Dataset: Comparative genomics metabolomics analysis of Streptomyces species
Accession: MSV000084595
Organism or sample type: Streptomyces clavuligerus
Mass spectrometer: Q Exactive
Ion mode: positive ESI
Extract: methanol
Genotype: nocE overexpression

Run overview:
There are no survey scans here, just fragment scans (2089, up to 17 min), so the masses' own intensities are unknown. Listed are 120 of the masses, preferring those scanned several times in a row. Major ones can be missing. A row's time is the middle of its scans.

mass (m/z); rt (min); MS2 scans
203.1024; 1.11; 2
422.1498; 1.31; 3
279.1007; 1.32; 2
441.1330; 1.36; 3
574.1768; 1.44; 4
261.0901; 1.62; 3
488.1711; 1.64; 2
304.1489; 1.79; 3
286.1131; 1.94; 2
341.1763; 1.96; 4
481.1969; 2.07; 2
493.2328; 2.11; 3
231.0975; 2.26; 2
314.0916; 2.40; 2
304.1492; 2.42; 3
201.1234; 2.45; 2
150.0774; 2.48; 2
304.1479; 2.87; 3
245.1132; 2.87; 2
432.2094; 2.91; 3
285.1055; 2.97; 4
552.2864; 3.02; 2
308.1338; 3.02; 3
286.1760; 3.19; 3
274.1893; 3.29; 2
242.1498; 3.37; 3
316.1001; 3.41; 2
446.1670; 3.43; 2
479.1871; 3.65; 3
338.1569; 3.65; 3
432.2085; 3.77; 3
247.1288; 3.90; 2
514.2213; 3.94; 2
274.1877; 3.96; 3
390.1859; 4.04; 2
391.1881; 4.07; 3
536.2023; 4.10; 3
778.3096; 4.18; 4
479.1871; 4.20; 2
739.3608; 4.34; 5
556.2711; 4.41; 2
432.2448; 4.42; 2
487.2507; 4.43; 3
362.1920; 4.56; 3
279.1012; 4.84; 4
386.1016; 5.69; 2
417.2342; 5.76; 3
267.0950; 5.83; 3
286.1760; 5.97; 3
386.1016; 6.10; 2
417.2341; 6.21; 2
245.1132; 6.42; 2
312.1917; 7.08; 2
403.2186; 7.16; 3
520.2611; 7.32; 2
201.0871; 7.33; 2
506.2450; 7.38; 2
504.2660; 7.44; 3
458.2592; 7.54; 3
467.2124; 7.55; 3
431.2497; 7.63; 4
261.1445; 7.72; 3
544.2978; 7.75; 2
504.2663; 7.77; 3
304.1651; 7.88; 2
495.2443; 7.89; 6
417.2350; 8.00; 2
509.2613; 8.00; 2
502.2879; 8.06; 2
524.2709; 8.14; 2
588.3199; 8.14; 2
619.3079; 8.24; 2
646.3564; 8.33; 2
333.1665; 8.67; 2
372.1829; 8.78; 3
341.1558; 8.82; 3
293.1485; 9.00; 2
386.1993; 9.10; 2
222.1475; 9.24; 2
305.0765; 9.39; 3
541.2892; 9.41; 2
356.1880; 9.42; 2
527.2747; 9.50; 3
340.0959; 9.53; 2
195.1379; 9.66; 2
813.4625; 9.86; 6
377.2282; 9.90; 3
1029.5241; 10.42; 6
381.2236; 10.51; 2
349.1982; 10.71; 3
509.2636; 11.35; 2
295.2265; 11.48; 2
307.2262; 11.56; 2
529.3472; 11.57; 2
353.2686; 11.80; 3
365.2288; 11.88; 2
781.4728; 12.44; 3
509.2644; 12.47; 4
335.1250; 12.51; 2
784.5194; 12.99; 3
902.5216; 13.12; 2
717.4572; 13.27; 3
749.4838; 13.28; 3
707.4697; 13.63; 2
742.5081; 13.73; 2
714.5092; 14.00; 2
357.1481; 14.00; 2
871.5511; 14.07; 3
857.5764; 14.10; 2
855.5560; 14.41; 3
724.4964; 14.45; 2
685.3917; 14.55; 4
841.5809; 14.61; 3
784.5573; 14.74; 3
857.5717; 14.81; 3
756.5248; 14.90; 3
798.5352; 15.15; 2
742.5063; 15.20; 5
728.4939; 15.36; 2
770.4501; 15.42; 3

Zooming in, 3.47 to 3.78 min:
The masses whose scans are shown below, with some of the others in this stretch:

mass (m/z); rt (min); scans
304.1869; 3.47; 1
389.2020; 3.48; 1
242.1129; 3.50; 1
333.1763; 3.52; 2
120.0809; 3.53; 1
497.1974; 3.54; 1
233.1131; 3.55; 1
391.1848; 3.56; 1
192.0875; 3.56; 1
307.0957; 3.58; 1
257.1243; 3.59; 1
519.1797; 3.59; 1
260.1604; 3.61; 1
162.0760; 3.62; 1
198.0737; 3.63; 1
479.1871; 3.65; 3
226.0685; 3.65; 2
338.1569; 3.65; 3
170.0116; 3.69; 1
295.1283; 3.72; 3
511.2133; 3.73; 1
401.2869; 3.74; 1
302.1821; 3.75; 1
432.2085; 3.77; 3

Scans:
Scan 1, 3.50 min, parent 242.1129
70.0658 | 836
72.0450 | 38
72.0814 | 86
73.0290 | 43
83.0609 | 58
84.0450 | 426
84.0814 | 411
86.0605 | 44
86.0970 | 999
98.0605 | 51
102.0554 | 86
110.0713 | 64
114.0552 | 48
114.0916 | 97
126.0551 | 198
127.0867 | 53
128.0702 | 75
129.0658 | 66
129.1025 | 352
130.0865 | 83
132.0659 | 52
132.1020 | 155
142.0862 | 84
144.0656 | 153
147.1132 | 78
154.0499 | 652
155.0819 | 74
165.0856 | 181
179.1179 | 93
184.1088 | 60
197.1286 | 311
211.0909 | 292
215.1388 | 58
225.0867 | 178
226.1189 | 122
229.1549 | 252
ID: C10H16N3O4+; most likely C10H15N3O4 as [M+H]+. No structure assigned. A better scan would help confirm this.
Peaks:
225.0867 = C10H13N2O4+
184.1088 = C8H14N3O2+
155.0819 = C7H11N2O2+
154.0499 = C7H8NO3+
144.0656 = C6H10NO3+
142.0862 = C7H12NO2+
132.1020 = C6H14NO2+
132.0659 = C5H10NO3+
130.0865 = C6H12NO2+
129.1025 = C6H13N2O+
129.0658 = C5H9N2O2+
128.0702 = C6H10NO2+
127.0867 = C6H11N2O+
126.0551 = C6H8NO2+
114.0916 = C6H12NO+
114.0552 = C5H8NO2+
110.0713 = C5H8N3+
102.0554 = C4H8NO2+
98.0605 = C5H8NO+
86.0970 = C5H12N+
86.0605 = C4H8NO+
84.0814 = C5H10N+
84.0450 = C4H6NO+
83.0609 = C4H7N2+
73.0290 = C3H5O2+
72.0814 = C4H10N+
70.0658 = C4H8N+

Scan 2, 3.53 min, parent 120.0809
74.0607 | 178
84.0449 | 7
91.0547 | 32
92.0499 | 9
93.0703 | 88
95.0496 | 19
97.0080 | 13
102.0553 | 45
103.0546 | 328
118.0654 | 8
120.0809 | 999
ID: The ion is C8H10N+. May be an in-source fragment.
Peaks:
120.0809 = C8H10N+ precursor
103.0546 = C8H7+
93.0703 = C7H9+
91.0547 = C7H7+

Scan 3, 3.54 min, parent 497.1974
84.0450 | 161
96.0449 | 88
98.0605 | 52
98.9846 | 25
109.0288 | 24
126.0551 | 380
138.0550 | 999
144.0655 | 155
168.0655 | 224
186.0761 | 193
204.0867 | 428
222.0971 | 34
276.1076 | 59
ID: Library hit: (NAG)(NAM)-None; C19H32N2O13; [M+H]+; CC(=O)NC1C(OC2C(CO)OC(O)C(NC(C)=O)C2OC(C)C(=O)O)OC(CO)C(O)C1O. Belongs to Organic oxygen compounds > Organooxygen compounds.
Peaks:
276.1076 = C11H18NO7+ (piece *C1C(CO)OC(O)C(NC(C)=O)C1OC(C)C(=O)O)
204.0867 = C8H14NO5+ HexNAc oxonium
186.0761 = C8H12NO4+
168.0655 = C8H10NO3+
144.0655 = C6H10NO3+
138.0550 = C7H8NO2+
126.0551 = C6H8NO2+
98.0605 = C5H8NO+
84.0450 = C4H6NO+

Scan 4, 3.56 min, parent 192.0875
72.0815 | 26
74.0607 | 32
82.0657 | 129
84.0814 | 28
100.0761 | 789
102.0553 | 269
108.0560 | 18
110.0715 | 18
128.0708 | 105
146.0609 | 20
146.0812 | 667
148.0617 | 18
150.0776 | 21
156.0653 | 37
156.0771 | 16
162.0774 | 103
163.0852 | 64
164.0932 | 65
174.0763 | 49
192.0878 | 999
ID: C8H10N5O+; most likely C8H9N5O as [M+H]+. No structure assigned.

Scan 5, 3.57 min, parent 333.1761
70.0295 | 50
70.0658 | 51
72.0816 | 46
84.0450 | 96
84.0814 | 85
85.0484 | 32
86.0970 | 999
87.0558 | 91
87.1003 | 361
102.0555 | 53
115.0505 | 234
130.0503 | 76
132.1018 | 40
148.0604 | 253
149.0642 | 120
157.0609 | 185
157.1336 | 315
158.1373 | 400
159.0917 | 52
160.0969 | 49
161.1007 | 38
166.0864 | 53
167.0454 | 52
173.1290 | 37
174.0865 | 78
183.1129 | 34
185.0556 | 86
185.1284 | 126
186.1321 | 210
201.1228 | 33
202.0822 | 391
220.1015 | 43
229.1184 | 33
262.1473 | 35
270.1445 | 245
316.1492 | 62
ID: C13H25N4O6+; most likely C13H24N4O6 as [M+H]+. No structure assigned.
Peaks:
270.1445 = C12H20N3O4+
202.0822 = C7H12N3O4+
185.1284 = C9H17N2O2+
185.0556 = C7H9N2O4+
167.0454 = C7H7N2O3+
166.0864 = C9H12NO2+
160.0969 = C7H14NO3+
159.0917 = C10H11N2+
157.1336 = C8H17N2O+
157.0609 = C6H9N2O3+
148.0604 = C5H10NO4+
132.1018 = C6H14NO2+
130.0503 = C5H8NO3+
115.0505 = C4H7N2O2+
102.0555 = C4H8NO2+
87.0558 = C3H7N2O+
86.0970 = C5H12N+
84.0814 = C5H10N+
84.0450 = C4H6NO+
72.0816 = C4H10N+
70.0658 = C4H8N+
70.0295 = C3H4NO+

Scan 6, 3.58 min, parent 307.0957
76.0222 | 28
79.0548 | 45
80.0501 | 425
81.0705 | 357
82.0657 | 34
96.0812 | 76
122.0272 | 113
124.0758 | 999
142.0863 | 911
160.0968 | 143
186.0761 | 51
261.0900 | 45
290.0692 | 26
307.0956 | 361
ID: C11H19N2O6S+; most likely C11H18N2O6S as [M+H]+. No structure assigned. Class: Carboxylic acids and derivatives.
Peaks:
307.0956 = C11H19N2O6S+ precursor
261.0900 = C10H17N2O4S+
186.0761 = C8H12NO4+
160.0968 = C7H14NO3+
142.0863 = C7H12NO2+
124.0758 = C7H10NO+
122.0272 = C3H8NO2S+
96.0812 = C6H10N+
81.0705 = C6H9+
80.0501 = C5H6N+
79.0548 = C6H7+

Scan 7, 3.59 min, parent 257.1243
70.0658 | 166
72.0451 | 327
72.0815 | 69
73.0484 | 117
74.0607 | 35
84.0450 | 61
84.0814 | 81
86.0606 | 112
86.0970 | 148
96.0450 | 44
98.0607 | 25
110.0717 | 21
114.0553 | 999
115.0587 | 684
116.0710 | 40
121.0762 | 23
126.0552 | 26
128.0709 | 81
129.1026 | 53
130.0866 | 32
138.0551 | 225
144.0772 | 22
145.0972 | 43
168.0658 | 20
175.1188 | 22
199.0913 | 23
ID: Best ion formula, uncertain: C10H17N4O4+.
Peaks:
145.0972 = C6H13N2O2+
138.0551 = C7H8NO2+
129.1026 = C6H13N2O+
128.0709 = C6H10NO2+
116.0710 = C5H10NO2+
114.0553 = C5H8NO2+
96.0450 = C5H6NO+
86.0970 = C5H12N+
86.0606 = C4H8NO+
84.0814 = C5H10N+
84.0450 = C4H6NO+
72.0815 = C4H10N+
72.0451 = C3H6NO+
70.0658 = C4H8N+

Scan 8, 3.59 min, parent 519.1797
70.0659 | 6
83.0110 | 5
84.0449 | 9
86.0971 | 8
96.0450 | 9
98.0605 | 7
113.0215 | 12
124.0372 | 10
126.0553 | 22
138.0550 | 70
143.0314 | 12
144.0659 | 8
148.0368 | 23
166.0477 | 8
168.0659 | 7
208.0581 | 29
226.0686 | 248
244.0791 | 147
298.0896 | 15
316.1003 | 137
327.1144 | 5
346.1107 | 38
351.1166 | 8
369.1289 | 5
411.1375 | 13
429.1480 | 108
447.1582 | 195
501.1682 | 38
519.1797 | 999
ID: Elutes with scan 3, and the two masses fit one molecule, C19H32N2O13, as [M+H]+ there and [M+Na]+ here. [M+Na]+ of C19H32N2O13, probably (NAG)(NAM)-None, CC(=O)NC1C(OC2C(CO)OC(O)C(NC(C)=O)C2OC(C)C(=O)O)OC(CO)C(O)C1O. Class: Organooxygen compounds.
Possible structures for C19H32N2O13 [M+Na]+ (probability):
(NAG)(NAM)-None, CC(=O)NC1C(OC2C(CO)OC(O)C(NC(C)=O)C2OC(C)C(=O)O)OC(CO)C(O)C1O, p=75%
CC(=O)NC(C=O)C(OC(C)C(=O)O)C(OC1OC(CO)C(O)C(O)C1NC(C)=O)C(O)CO, p=10%
beta-MurNAc-(1->4)-GlcpNAc, CC(=O)NC1C(O)OC(CO)C(OC2OC(CO)C(O)C(OC(C)C(=O)O)C2NC(C)=O)C1O, p=3%
not listed, p=12%
Peaks:
519.1797 = C19H32N2NaO13+ precursor
447.1582 = C16H28N2NaO11+
429.1480 = C16H26N2NaO10+
411.1375 = C16H24N2NaO9+
346.1107 = C12H21NNaO9+
316.1003 = C11H19NNaO8+
298.0896 = C11H17NNaO7+
244.0791 = C8H15NNaO6+
226.0686 = C8H13NNaO5+
208.0581 = C8H11NNaO4+
148.0368 = C6H7NNaO2+
143.0314 = C4H8NaO4+
138.0550 = C7H8NO2+
126.0553 = C6H8NO2+
113.0215 = C3H6NaO3+

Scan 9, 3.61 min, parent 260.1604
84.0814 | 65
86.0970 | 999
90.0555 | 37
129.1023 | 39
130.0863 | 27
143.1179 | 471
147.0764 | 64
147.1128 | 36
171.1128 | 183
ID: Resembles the [M+H]+ spectrum of Leu-Glu (CC(C)CC(N)C(=O)NC(CCC(=O)O)C(=O)O, m/z 261.1445); the precursor differs by +HN -O. Ion C11H22N3O4+, neutral C11H21N3O4. The scaffold is a hypothesis.
Peaks:
171.1128 = C8H15N2O2+
147.1128 = C6H15N2O2+
147.0764 = C5H11N2O3+
143.1179 = C7H15N2O+
130.0863 = C6H12NO2+
129.1023 = C6H13N2O+
86.0970 = C5H12N+
84.0814 = C5H10N+

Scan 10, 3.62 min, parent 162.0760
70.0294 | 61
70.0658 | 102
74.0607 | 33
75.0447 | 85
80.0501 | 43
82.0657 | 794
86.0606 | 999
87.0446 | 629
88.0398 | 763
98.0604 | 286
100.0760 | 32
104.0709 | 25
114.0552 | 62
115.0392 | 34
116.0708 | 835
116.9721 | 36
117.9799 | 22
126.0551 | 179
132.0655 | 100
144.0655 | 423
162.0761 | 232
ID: The ion is C6H12NO4+. Class: Carboxylic acids and derivatives.
Peaks:
162.0761 = C6H12NO4+ precursor
144.0655 = C6H10NO3+
132.0655 = C5H10NO3+
126.0551 = C6H8NO2+
116.0708 = C5H10NO2+
114.0552 = C5H8NO2+
98.0604 = C5H8NO+
88.0398 = C3H6NO2+
87.0446 = C4H7O2+
86.0606 = C4H8NO+
82.0657 = C5H8N+
80.0501 = C5H6N+
75.0447 = C3H7O2+
70.0658 = C4H8N+
70.0294 = C3H4NO+

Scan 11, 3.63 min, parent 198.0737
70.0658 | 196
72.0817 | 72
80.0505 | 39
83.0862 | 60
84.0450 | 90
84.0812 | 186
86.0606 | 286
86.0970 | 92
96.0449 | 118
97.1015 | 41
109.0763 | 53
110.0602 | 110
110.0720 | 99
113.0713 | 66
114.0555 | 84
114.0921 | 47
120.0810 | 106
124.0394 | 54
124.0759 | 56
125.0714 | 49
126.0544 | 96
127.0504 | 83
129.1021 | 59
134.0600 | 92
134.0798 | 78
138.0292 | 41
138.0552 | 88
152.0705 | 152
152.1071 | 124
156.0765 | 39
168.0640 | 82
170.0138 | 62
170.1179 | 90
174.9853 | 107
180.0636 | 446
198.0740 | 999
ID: The ion is C7H13NNaO4+. Another ion of the same compound would help confirm this.
Peaks:
198.0740 = C7H13NNaO4+ precursor
180.0636 = C7H11NNaO3+
168.0640 = C6H11NNaO3+
138.0552 = C7H8NO2+
126.0544 = C6H8NO2+
124.0759 = C7H10NO+
124.0394 = C6H6NO2+
114.0921 = C6H12NO+
114.0555 = C5H8NO2+
110.0602 = C6H8NO+
96.0449 = C5H6NO+
86.0970 = C5H12N+
86.0606 = C4H8NO+
84.0812 = C5H10N+
84.0450 = C4H6NO+
83.0862 = C6H11+
80.0505 = C5H6N+
72.0817 = C4H10N+
70.0658 = C4H8N+

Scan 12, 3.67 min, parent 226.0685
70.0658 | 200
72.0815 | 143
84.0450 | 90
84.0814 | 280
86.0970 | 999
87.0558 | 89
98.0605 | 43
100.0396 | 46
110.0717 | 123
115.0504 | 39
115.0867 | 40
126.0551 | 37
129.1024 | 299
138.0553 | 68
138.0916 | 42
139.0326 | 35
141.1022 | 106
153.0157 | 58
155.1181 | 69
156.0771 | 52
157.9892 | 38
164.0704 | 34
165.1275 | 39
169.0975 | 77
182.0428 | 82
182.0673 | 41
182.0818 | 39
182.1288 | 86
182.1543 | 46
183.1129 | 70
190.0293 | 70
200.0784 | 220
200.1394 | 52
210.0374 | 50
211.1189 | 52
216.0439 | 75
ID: Best ion formula, uncertain: C8H13NNaO5+. Another ion of the same compound would help confirm this.
Peaks:
210.0374 = C7H9NNaO5+
182.0428 = C6H9NNaO4+
153.0157 = C5H6NaO4+
138.0553 = C7H8NO2+
100.0396 = C4H6NO2+
98.0605 = C5H8NO+
86.0970 = C5H12N+
84.0814 = C5H10N+
84.0450 = C4H6NO+
72.0815 = C4H10N+
70.0658 = C4H8N+

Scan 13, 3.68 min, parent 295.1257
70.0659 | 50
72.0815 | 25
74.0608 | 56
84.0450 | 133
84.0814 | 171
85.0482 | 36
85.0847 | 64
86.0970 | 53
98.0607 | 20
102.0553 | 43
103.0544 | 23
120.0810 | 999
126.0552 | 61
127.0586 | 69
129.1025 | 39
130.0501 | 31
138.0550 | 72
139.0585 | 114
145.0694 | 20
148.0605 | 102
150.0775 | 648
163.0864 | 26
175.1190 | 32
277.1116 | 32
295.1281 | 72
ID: Fragments with one fitting formula: 150.0775 C6H8N5+, 138.0550 C7H8NO2+, 126.0552 C6H8NO2+, 120.0810 C8H10N+, 86.0970 C5H12N+, 84.0814 C5H10N+, 84.0450 C4H6NO+, 74.0608 C3H8NO+.

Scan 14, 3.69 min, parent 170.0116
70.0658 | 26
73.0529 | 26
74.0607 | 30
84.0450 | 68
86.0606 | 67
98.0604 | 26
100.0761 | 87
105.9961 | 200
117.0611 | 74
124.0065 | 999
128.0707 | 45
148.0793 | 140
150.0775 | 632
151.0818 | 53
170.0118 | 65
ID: C3H8NO5S+; most likely C3H7NO5S as [M+H]+. No structure assigned. Class: Carboxylic acids and derivatives.
Possible structures for C3H7NO5S [M+H]+ (probability):
cysteic acid, NC(CS(=O)(=O)O)C(=O)O, p=35%
not listed, p=65%
Peaks:
170.0118 = C3H8NO5S+ precursor
124.0065 = C2H6NO3S+
105.9961 = C2H4NO2S+

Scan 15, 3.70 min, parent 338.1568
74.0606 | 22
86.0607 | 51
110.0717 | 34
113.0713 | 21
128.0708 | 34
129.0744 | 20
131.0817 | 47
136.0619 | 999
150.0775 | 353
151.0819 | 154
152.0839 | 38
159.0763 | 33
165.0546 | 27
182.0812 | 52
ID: C13H20N7O4+; most likely C13H19N7O4 as [M+H]+. No structure assigned. Class: Purine nucleosides. A better scan would help confirm this.
Peaks:
182.0812 = C9H12NO3+
150.0775 = C6H8N5+
136.0619 = C5H6N5+
131.0817 = C5H11N2O2+
86.0607 = C4H8NO+

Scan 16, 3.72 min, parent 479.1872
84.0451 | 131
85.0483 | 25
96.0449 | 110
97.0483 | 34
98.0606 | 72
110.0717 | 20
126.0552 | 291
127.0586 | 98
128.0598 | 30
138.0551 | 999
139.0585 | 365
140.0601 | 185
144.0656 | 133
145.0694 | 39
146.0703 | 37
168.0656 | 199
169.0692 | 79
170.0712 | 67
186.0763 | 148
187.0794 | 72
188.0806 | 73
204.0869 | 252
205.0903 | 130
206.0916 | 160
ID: Likely (NAG)(NAM)-None, CC(=O)NC1C(OC2C(CO)OC(O)C(NC(C)=O)C2OC(C)C(=O)O)OC(CO)C(O)C1O or a close isomer (C19H32N2O13, [M+H-H2O]+). Class: Organooxygen compounds.
Possible structures (probability):
(NAG)(NAM)-None, CC(=O)NC1C(OC2C(CO)OC(O)C(NC(C)=O)C2OC(C)C(=O)O)OC(CO)C(O)C1O as [M+H-H2O]+, p=12%
(NAG)(anNAM)-None, CC(=O)NC1C(OC2C3COC(O3)C(NC(C)=O)C2OC(C)C(=O)O)OC(CO)C(O)C1O as [M+H]+, p=4%
not listed, p=84%
Peaks:
204.0869 = C8H14NO5+
186.0763 = C8H12NO4+
168.0656 = C8H10NO3+
144.0656 = C6H10NO3+
138.0551 = C7H8NO2+
126.0552 = C6H8NO2+
98.0606 = C5H8NO+
96.0449 = C5H6NO+
84.0451 = C4H6NO+

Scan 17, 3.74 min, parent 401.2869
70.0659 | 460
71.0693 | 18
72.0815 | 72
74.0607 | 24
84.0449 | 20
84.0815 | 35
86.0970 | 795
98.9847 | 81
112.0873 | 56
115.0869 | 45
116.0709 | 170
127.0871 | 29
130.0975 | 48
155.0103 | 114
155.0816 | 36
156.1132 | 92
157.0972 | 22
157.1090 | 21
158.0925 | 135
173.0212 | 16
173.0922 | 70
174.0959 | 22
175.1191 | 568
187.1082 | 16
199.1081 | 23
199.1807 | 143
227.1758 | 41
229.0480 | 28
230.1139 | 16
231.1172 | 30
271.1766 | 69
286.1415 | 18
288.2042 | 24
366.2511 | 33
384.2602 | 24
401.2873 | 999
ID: Tentatively Ile-Arg-Leu, CCC(C)C(N)C(=O)NC(CCCN=C(N)N)C(=O)NC(CC(C)C)C(=O)O or a related isomer (C18H36N6O4, [M+H]+). Class: Polypeptides.
Peaks:
401.2873 = C18H37N6O4+ precursor
366.2511 = C18H32N5O3+
271.1766 = C12H23N4O3+
227.1758 = C12H23N2O2+
199.1807 = C11H23N2O+
175.1191 = C6H15N4O2+
173.0922 = C7H13N2O3+
158.0925 = C6H12N3O2+
156.1132 = C7H14N3O+
155.0816 = C7H11N2O2+
130.0975 = C5H12N3O+
116.0709 = C5H10NO2+
115.0869 = C5H11N2O+
112.0873 = C5H10N3+
86.0970 = C5H12N+
84.0815 = C5H10N+
72.0815 = C4H10N+
70.0659 = C4H8N+

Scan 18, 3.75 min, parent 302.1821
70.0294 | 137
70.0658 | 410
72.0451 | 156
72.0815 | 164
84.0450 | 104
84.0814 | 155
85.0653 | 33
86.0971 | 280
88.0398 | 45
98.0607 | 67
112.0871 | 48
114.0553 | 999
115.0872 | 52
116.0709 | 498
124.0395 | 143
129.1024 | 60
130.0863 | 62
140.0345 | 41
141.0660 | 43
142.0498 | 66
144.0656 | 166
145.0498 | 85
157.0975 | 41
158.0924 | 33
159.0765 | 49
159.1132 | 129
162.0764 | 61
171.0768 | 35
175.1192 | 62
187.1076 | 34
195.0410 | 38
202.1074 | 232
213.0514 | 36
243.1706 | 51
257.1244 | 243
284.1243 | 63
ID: C12H24N5O4+; most likely C12H23N5O4 as [M+H]+. No structure assigned. A better scan would help confirm this.
Peaks:
257.1244 = C10H17N4O4+
202.1074 = C9H16NO4+
175.1192 = C6H15N4O2+
162.0764 = C6H12NO4+
159.1132 = C7H15N2O2+
159.0765 = C6H11N2O3+
157.0975 = C7H13N2O2+
145.0498 = C6H9O4+
144.0656 = C6H10NO3+
142.0498 = C6H8NO3+
141.0660 = C6H9N2O2+
140.0345 = C6H6NO3+
130.0863 = C6H12NO2+
129.1024 = C6H13N2O+
124.0395 = C6H6NO2+
116.0709 = C5H10NO2+
115.0872 = C5H11N2O+
114.0553 = C5H8NO2+
112.0871 = C5H10N3+
98.0607 = C5H8NO+
88.0398 = C3H6NO2+
86.0971 = C5H12N+
84.0814 = C5H10N+
84.0450 = C4H6NO+
72.0815 = C4H10N+
72.0451 = C3H6NO+
70.0658 = C4H8N+
70.0294 = C3H4NO+

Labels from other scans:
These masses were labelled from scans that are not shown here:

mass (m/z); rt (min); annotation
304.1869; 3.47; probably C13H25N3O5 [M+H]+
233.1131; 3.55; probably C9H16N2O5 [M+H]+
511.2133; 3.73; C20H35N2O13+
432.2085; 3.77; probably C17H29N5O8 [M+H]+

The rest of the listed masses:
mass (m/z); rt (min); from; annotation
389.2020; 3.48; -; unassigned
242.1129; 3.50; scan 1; probably C10H15N3O4 [M+H]+
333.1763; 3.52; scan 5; probably C13H24N4O6 [M+H]+
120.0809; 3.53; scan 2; C8H10N+
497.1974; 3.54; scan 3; putatively (NAG)(NAM)-None, C19H32N2O13 [M+H]+
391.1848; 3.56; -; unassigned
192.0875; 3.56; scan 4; probably C8H9N5O [M+H]+
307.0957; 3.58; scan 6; probably C11H18N2O6S [M+H]+
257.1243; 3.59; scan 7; tentatively C10H17N4O4+
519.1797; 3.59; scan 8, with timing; probably [M+Na]+ of the molecule that gives 497.1974 (putatively (NAG)(NAM)-None)
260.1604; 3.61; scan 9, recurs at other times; probably C11H21N3O4 [M+H]+ (perhaps background, or a peak's tail)
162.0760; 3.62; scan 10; C6H12NO4+
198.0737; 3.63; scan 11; probably C7H13NNaO4+
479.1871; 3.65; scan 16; likely (NAG)(NAM)-None or an isomer, C19H32N2O13 [M+H-H2O]+
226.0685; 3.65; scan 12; tentatively C8H13NNaO5+
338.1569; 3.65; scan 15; probably C13H19N7O4 [M+H]+
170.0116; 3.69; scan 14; probably C3H7NO5S [M+H]+
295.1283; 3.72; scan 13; unassigned
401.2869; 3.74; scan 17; tentatively Ile-Arg-Leu or an isomer, C18H36N6O4 [M+H]+
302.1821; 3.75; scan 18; probably C12H23N5O4 [M+H]+

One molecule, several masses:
- At 3.54 min, 2 masses probably come from one molecule, putatively (NAG)(NAM)-None (C19H32N2O13): 497.1974 [M+H]+ and 519.1797 [M+Na]+.